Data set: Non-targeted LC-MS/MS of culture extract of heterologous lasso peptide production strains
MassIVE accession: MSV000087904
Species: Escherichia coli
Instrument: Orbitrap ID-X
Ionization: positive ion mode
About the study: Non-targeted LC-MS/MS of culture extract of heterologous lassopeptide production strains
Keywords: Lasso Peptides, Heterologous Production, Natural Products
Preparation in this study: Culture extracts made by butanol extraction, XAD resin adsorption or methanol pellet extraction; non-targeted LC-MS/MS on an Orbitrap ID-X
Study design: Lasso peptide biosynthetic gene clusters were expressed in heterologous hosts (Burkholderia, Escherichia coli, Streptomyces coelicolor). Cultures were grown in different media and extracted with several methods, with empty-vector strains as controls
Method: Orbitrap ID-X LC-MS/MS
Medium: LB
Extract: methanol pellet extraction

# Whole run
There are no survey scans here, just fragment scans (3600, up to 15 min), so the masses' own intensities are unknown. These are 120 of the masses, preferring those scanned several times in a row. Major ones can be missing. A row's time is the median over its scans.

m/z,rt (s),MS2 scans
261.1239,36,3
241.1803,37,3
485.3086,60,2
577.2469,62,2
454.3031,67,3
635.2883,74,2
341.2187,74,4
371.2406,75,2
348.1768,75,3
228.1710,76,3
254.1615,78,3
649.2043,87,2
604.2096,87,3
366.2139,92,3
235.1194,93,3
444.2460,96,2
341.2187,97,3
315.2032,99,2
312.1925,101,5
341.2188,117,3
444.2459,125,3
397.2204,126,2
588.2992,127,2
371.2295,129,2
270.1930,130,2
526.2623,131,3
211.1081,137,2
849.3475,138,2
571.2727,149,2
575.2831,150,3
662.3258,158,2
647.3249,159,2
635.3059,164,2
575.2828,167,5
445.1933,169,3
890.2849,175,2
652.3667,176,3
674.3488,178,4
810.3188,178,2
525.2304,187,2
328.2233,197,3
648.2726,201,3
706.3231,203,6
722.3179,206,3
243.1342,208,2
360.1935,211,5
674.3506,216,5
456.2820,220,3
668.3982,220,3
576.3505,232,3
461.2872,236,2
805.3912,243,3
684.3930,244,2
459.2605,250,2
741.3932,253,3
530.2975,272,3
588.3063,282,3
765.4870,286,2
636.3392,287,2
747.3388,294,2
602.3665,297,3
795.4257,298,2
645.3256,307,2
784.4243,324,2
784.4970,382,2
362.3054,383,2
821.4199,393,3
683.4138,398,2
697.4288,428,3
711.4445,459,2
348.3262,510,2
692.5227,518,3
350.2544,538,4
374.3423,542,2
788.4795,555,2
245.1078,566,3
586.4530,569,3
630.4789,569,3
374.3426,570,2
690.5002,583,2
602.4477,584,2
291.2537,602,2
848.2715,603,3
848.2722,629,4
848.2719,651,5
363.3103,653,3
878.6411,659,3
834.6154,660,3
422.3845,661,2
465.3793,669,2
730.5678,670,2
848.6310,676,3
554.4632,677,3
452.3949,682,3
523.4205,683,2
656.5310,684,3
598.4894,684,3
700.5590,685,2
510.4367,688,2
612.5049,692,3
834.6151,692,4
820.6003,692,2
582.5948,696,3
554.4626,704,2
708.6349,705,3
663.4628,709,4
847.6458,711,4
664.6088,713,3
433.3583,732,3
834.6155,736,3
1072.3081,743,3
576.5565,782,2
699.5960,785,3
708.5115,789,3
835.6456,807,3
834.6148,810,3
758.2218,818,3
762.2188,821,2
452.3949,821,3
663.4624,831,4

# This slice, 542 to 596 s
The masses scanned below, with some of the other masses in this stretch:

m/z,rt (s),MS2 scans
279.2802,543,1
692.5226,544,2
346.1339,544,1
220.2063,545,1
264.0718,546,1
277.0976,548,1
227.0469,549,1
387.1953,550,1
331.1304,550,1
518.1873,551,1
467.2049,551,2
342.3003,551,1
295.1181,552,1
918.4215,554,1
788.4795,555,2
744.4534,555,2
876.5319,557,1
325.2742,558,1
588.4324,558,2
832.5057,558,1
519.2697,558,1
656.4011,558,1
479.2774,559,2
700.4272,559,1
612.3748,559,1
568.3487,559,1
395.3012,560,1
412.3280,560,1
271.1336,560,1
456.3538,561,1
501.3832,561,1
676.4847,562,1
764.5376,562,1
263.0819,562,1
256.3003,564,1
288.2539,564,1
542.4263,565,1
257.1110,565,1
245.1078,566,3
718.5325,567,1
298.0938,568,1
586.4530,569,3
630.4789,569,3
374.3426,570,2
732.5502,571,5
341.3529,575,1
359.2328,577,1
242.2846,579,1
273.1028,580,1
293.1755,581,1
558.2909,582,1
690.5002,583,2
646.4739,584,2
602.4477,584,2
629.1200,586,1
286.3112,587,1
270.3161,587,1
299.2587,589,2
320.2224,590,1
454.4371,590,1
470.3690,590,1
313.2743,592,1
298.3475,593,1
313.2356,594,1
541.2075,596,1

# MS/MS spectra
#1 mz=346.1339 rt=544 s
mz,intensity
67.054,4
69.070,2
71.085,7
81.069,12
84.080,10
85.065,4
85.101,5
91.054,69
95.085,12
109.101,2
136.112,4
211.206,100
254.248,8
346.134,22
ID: Small ions: 95.085 C7H11+, 91.054 C7H7+, 84.080 C5H10N+, 81.069 C6H9+, 71.085 C5H11+.

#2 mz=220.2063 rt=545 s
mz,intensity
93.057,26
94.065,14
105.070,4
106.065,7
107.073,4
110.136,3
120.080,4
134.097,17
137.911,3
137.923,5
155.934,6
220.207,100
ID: Ion formula C15H26N+; adduct and structure open. Class: Pyridines and derivatives.
Assigned peaks:
- 93.057: C6H7N+•
- 94.065: C6H8N+
- 105.070: C8H9+
- 106.065: C7H8N+
- 107.073: C7H9N+•
- 120.080: C8H10N+
- 134.097: C9H12N+ loss of C6H14
- 220.207: C15H26N+ precursor

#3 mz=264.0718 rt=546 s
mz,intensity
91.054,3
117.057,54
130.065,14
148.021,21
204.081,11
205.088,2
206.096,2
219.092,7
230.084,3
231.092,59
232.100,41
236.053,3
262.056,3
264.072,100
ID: Tentative formulas, best first: C10H18NO3S2+, score 0.33.

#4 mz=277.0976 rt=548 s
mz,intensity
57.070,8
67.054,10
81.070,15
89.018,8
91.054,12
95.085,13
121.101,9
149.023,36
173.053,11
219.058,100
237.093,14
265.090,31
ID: Ion formula C17H13N2O2+; adduct and structure open. This scan alone may not settle the call. Much of the strong signal is not assigned to this ion.

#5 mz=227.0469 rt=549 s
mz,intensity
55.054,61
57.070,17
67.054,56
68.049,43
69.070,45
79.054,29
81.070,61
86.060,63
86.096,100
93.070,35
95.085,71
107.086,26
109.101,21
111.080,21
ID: Small ions: 111.080 C7H11O+, 107.086 C8H11+, 95.085 C7H11+, 93.070 C7H9+, 86.060 C4H8NO+, 81.070 C6H9+, 79.054 C6H7+, 69.070 C5H9+, 68.049 C4H6N+, 67.054 C5H7+, 57.070 C4H9+, 55.054 C4H7+.

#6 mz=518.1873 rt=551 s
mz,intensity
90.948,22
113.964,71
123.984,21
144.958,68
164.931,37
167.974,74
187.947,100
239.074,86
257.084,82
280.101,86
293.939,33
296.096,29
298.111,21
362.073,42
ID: Likely iron adduct ion: FeC16H38N4O11+.

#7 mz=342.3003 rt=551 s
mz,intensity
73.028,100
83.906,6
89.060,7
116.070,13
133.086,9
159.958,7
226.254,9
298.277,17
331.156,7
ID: C20H40NO3+; most likely C20H39NO3 as [M+H]+. No structure assigned. This scan alone may not settle the call.
Assigned peaks:
- 73.028: C3H5O2+
- 116.070: C5H10NO2+
- 226.254: C15H32N+

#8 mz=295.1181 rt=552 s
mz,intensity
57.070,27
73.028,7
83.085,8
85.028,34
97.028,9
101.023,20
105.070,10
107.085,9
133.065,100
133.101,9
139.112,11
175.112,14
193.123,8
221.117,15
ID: Ion formula C15H19O6+; adduct and structure open.
Assigned peaks:
- 57.070: C4H9+
- 73.028: C3H5O2+
- 83.085: C6H11+
- 85.028: C4H5O2+
- 97.028: C5H5O2+
- 101.023: C4H5O3+
- 105.070: C8H9+
- 107.085: C8H11+
- 133.065: C9H9O+
- 133.101: C10H13+
- 139.112: C9H15O+
- 175.112: C12H15O+
- 193.123: C12H17O2+
- 221.117: C13H17O3+ loss of C2H2O3

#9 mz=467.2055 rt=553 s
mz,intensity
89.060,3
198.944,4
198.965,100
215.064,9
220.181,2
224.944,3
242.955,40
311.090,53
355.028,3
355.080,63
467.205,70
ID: Tentative formulas, best first: C19H35N2O9S+, score 0.10.

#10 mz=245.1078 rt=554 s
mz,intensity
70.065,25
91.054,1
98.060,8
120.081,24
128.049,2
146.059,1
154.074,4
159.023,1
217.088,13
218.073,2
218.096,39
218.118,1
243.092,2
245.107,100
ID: C17H13N2+; most likely C17H12N2 as [M+H]+. No structure assigned.

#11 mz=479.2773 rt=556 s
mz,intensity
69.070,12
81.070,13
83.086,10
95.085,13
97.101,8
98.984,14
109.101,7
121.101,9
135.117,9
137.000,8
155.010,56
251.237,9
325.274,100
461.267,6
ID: Ion formula C23H44O8P+; adduct and structure open. Class: Glycerophospholipids.
Assigned peaks:
- 69.070: C5H9+
- 81.070: C6H9+
- 83.086: C6H11+
- 95.085: C7H11+
- 97.101: C7H13+
- 98.984: H4O4P+
- 109.101: C8H13+
- 121.101: C9H13+
- 135.117: C10H15+
- 137.000: C3H6O4P+
- 155.010: C3H8O5P+
- 251.237: C17H31O+
- 325.274: C20H37O3+
- 461.267: C23H42O7P+ loss of H2O

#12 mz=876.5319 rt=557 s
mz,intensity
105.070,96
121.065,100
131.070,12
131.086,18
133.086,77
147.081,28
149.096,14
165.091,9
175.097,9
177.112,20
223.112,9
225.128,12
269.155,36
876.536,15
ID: C44H78NO16+; most likely C44H74O16 as [M+NH4]+. No structure assigned.
Candidates for C44H74O16 [M+NH4]+, with the chance of each:
- OCCOCCOCCOCCOCCOCCOCCOCCOCCOCCOCCOCCOCCOCCOCCOc1ccc(CCc2ccccc2)cc1 (in silico) 0.06
- CC(c1ccccc1)c1ccc(OCCOCCOCCOCCOCCOCCOCCOCCOCCOCCOCCOCCOCCOCCOCCO)cc1 (in silico) 0.04
- not listed 0.90
Assigned peaks:
- 105.070: C8H9+
- 121.065: C8H9O+
- 131.070: C6H11O3+
- 131.086: C10H11+
- 133.086: C6H13O3+
- 147.081: C10H11O+
- 149.096: C10H13O+
- 165.091: C10H13O2+
- 175.097: C8H15O4+
- 177.112: C8H17O4+
- 223.112: C16H15O+
- 225.128: C16H17O+
- 876.536: C44H78NO16+ precursor

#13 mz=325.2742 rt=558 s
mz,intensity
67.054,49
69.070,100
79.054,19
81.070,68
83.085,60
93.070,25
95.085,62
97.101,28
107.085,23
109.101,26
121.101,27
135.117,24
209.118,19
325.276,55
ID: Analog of FA 16:1; mass difference +70.0419, +C4H6O. Likely C20H36O3, observed as [M+H]+.
Assigned peaks:
- 67.054: C5H7+
- 69.070: C5H9+
- 79.054: C6H7+
- 81.070: C6H9+
- 83.085: C6H11+
- 93.070: C7H9+
- 95.085: C7H11+
- 97.101: C7H13+
- 107.085: C8H11+
- 109.101: C8H13+
- 121.101: C9H13+
- 135.117: C10H15+
- 325.276: C20H37O3+ precursor

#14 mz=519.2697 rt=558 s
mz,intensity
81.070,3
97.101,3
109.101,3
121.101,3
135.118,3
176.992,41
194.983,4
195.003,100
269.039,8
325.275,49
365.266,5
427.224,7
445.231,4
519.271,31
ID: C23H45NaO9P+; most likely C23H45O9P as [M+Na]+. No structure assigned. Class: Glycerophospholipids.
Assigned peaks:
- 176.992: C3H7NaO5P+
- 195.003: C3H9NaO6P+
- 325.275: C20H37O3+
- 365.266: C20H38NaO4+
- 427.224: C22H36O6P+
- 445.231: C20H39NaO7P+ loss of C3H6O2
- 519.271: C23H45NaO9P+ precursor

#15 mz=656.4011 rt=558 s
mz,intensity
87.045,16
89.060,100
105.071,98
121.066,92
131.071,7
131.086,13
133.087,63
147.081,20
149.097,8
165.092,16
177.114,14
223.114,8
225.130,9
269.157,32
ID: Small ions: 105.071 C8H9+, 89.060 C4H9O2+, 87.045 C4H7O2+.

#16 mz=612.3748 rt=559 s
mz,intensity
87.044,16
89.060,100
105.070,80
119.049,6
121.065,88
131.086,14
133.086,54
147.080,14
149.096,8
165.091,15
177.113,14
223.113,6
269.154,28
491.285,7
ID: C32H54NO10+; most likely C32H50O10 as [M+NH4]+. No structure assigned.
Candidates for C32H50O10 [M+NH4]+, with the chance of each:
- CC(c1ccccc1)c1ccc(OCCOCCOCCOCCOCCOCCOCCOCCOCCO)cc1 (in silico) 0.09
- OCCOCCOCCOCCOCCOCCOCCOCCOCCOc1ccccc1CCc1ccccc1 (in silico) 0.03
- not listed 0.88
Assigned peaks:
- 87.044: C4H7O2+
- 89.060: C4H9O2+
- 105.070: C8H9+
- 119.049: C8H7O+
- 121.065: C8H9O+
- 131.086: C10H11+
- 133.086: C6H13O3+
- 147.080: C10H11O+
- 149.096: C10H13O+
- 165.091: C10H13O2+
- 177.113: C8H17O4+
- 269.154: C18H21O2+
- 491.285: C24H43O10+

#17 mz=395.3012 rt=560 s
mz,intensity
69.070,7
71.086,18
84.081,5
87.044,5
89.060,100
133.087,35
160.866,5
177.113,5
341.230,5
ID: C20H43O7+; most likely C20H42O7 as [M+H]+. No structure assigned.
Candidates for C20H42O7 [M+H]+, with the chance of each:
- CCCCCCCCOCCOCCOCCOCCOCCOCCO 0.46
- not listed 0.54
Assigned peaks:
- 69.070: C5H9+
- 71.086: C5H11+
- 87.044: C4H7O2+
- 89.060: C4H9O2+
- 133.087: C6H13O3+
- 177.113: C8H17O4+

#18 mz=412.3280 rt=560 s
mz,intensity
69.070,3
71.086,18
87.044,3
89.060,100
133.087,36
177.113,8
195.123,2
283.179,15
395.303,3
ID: Appears at about the same time as scan 17, and together they fit one molecule, C20H42O7, as [M+H]+ there and [M+NH4]+ here. So this ion is probably C20H46NO7+.
Candidates for C20H42O7 [M+NH4]+, with the chance of each:
- CCCCCCCCOCCOCCOCCOCCOCCOCCO 0.47
- CCCCC(CC)COCCOCCOCCOCCOCCOCCO 0.04
- not listed 0.49
Assigned peaks:
- 71.086: C5H11+
- 89.060: C4H9O2+
- 133.087: C6H13O3+

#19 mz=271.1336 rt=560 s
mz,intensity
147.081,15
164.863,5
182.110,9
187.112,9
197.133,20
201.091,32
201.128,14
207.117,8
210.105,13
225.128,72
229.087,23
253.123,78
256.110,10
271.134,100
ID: Ion formula C17H19O3+; adduct and structure open.
Assigned peaks:
- 147.081: C10H11O+
- 187.112: C13H15O+ loss of C4H4O2
- 197.133: C15H17+ loss of C2H2O3
- 201.091: C13H13O2+ loss of C4H6O
- 201.128: C14H17O+ loss of C3H2O2
- 207.117: C16H15+ loss of CH2O2 + H2O
- 210.105: C15H14O+•
- 225.128: C16H17O+ loss of CH2O2
- 229.087: C14H13O3+ loss of C3H6
- 253.123: C17H17O2+ loss of H2O
- 256.110: C16H16O3+•
- 271.134: C17H19O3+ precursor

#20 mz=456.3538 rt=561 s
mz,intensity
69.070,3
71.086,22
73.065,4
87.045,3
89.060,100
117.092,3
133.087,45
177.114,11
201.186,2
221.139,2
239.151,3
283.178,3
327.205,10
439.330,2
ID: C22H50NO8+; most likely C22H46O8 as [M+NH4]+. No structure assigned. Class: Organooxygen compounds.
Candidates for C22H46O8 [M+NH4]+, with the chance of each:
- CCCCCCCCOCCOCCOCCOCCOCCOCCOCCO 0.47
- CCCCC(CC)COCCOCCOCCOCCOCCOCCOCCO 0.09
- not listed 0.44
Assigned peaks:
- 71.086: C5H11+
- 73.065: C4H9O+
- 89.060: C4H9O2+
- 133.087: C6H13O3+

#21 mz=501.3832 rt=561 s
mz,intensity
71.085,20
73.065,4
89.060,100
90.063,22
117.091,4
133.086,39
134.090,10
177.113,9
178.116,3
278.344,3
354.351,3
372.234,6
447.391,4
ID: C24H54NO9+; most likely C24H50O9 as [M+NH4]+. No structure assigned. Class: Organooxygen compounds. The selected precursor is its M+1 isotope peak.

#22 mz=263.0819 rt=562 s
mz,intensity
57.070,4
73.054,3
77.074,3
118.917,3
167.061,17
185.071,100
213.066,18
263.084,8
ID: Ion formula C16H11N2O2+; adduct and structure open.

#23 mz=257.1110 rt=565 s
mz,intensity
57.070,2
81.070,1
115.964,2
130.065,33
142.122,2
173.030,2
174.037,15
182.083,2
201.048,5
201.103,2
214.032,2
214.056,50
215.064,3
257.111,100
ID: C15H17N2S+; most likely C15H16N2S as [M+H]+. No structure assigned. Class: Indoles and derivatives.
Candidates for C15H16N2S [M+H]+, with the chance of each:
- CC(C)Cc1nc(-c2c[nH]c3ccccc23)cs1 (in silico) 0.10
- CC(C)Cc1ncc(-c2c[nH]c3ccccc23)s1 (in silico) 0.03
- not listed 0.87
Assigned peaks:
- 130.065: C9H8N+
- 174.037: C10H8NS+ loss of C5H9N
- 201.048: C11H9N2S+ loss of C4H8
- 214.056: C12H10N2S+•
- 215.064: C12H11N2S+ loss of C3H6
- 257.111: C15H17N2S+ precursor

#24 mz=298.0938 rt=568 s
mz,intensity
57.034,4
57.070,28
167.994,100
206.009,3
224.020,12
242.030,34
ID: C14H20NO2S2+; most likely C14H19NO2S2 as [M+H]+. No structure assigned. Class: Benzothiazoles.
Candidates for C14H19NO2S2 [M+H]+, with the chance of each:
- CC(C)(C)OCC(O)CSc1nc2ccccc2s1 (in silico) 0.16
- not listed 0.84
Assigned peaks:
- 57.070: C4H9+
- 167.994: C7H6NS2+
- 224.020: C10H10NOS2+ loss of C4H10O
- 242.030: C10H12NO2S2+ loss of C4H8

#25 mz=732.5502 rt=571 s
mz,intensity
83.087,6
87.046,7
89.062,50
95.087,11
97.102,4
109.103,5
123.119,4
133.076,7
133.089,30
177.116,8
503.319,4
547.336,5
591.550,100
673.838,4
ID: Best ion formula, uncertain: C36H78NO13+. This scan alone may not settle the call.

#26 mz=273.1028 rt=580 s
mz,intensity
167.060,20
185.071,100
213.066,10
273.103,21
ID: [M+H]+ of C18H12N2O, probably phenyl(9H-pyrido[3,4-b]indol-1-yl)methanone, O=C(c1ccccc1)c1nccc2c1[nH]c1ccccc12.
Candidates for C18H12N2O [M+H]+, with the chance of each:
- phenyl(9H-pyrido[3,4-b]indol-1-yl)methanone, O=C(c1ccccc1)c1nccc2c1[nH]c1ccccc12 0.70
- not listed 0.30
Assigned peaks:
- 167.060: C11H7N2+ (piece *c1nccc2c1[nH]c1ccccc12)
- 185.071: C11H9N2O+ loss of C7H4
- 273.103: C18H13N2O+ precursor

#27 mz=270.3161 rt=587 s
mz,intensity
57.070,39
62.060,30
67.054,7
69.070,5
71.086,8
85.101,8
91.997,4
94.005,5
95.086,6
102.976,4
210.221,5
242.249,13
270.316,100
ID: Ion formula C18H40N+; adduct and structure open.

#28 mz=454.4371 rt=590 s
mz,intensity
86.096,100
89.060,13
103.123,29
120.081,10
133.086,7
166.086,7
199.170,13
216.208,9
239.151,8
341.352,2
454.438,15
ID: Tentative formulas, best first: C27H56N3O2+, score 0.44. Small ions: 133.086 C6H13O3+, 120.081 C8H10N+, 103.123 C5H15N2+, 89.060 C4H9O2+, 86.096 C5H12N+.

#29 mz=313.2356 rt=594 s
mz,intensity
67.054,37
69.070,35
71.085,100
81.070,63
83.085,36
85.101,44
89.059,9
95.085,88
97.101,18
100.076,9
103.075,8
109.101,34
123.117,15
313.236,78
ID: Tentatively 2-[2-(2-decoxyethoxy)ethoxy]ethanol, CCCCCCCCCCOCCOCCOCCO or a related isomer (C16H34O4, [M+Na]+). Class: Organooxygen compounds. This ion alone may not settle the call.
Assigned peaks:
- 67.054: C5H7+
- 69.070: C5H9+
- 71.085: C5H11+
- 81.070: C6H9+
- 83.085: C6H11+
- 85.101: C6H13+
- 95.085: C7H11+
- 97.101: C7H13+
- 103.075: C5H11O2+
- 109.101: C8H13+
- 123.117: C9H15+
- 313.236: C16H34NaO4+ precursor

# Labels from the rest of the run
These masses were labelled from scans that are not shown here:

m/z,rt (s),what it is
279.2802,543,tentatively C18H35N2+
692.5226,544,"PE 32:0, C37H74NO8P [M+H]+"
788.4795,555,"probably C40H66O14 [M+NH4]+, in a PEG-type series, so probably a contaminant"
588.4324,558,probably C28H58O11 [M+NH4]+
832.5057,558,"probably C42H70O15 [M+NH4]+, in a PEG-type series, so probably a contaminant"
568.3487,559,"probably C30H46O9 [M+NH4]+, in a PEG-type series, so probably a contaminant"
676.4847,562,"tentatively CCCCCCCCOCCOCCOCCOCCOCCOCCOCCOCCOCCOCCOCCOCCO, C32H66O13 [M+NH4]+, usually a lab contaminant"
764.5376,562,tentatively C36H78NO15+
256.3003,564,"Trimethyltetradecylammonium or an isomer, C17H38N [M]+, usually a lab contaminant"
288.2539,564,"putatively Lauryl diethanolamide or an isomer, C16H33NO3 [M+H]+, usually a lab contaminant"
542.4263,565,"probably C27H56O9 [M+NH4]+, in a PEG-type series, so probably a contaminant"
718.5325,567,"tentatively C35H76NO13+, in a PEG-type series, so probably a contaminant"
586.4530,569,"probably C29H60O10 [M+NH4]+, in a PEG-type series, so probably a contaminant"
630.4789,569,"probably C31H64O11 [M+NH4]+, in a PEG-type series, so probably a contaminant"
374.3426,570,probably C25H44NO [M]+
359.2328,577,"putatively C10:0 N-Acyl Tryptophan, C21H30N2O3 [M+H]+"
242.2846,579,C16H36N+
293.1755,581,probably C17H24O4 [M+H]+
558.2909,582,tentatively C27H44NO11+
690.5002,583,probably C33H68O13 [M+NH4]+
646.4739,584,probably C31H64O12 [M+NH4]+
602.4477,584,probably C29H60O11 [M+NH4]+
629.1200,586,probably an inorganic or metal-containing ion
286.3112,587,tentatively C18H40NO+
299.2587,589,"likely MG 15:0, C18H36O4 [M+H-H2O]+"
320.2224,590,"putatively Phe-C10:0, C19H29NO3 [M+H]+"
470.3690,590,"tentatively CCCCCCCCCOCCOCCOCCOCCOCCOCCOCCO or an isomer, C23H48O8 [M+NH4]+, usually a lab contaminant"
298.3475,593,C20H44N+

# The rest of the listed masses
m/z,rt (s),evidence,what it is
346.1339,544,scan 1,not assigned
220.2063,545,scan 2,C15H26N+
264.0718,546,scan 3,not assigned
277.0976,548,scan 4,probably C17H13N2O2+ (the spectrum may be mixed)
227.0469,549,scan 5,not assigned
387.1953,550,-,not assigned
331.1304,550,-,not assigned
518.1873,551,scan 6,probably an iron adduct ion
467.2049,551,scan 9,not assigned
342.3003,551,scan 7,probably C20H39NO3 [M+H]+
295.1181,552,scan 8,C15H19O6+
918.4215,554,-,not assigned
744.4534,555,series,"probably an ethoxylated polymer, one of a series with steps of C2H4O"
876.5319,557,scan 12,"probably C44H74O16 [M+NH4]+, in a PEG-type series, so probably a contaminant"
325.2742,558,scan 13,probably C20H36O3 [M+H]+
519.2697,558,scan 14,probably C23H45O9P [M+Na]+
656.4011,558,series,"probably an ethoxylated polymer, one of a series with steps of C2H4O"
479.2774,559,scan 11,C23H44O8P+
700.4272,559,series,"probably an ethoxylated polymer, one of a series with steps of C2H4O"
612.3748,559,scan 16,"probably C32H50O10 [M+NH4]+, in a PEG-type series, so probably a contaminant"
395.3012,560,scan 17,probably C20H42O7 [M+H]+
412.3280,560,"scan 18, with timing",probably [M+NH4]+ of the molecule that gives 395.3012 (C20H42O7)
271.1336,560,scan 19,C17H19O3+
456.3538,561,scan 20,probably C22H46O8 [M+NH4]+
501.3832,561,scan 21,perhaps an isotope peak of C24H54NO9+
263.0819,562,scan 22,probably C16H11N2O2+
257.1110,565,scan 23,probably C15H16N2S [M+H]+
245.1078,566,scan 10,probably C17H12N2 [M+H]+
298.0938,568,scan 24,probably C14H19NO2S2 [M+H]+
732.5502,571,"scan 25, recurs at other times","tentatively C36H78NO13+ (perhaps background, or a peak's tail)"
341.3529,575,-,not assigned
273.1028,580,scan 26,"likely phenyl(9H-pyrido[3,4-b]indol-1-yl)methanone, C18H12N2O [M+H]+"
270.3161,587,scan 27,probably C18H40N+
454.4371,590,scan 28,not assigned
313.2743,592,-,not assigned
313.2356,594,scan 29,"tentatively 2-[2-(2-decoxyethoxy)ethoxy]ethanol or an isomer, C16H34O4 [M+Na]+, usually a lab contaminant"
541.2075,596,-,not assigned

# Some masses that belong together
- At 560 s, 2 masses probably come from one molecule, C20H42O7: 395.3012 [M+H]+ and 412.3280 [M+NH4]+.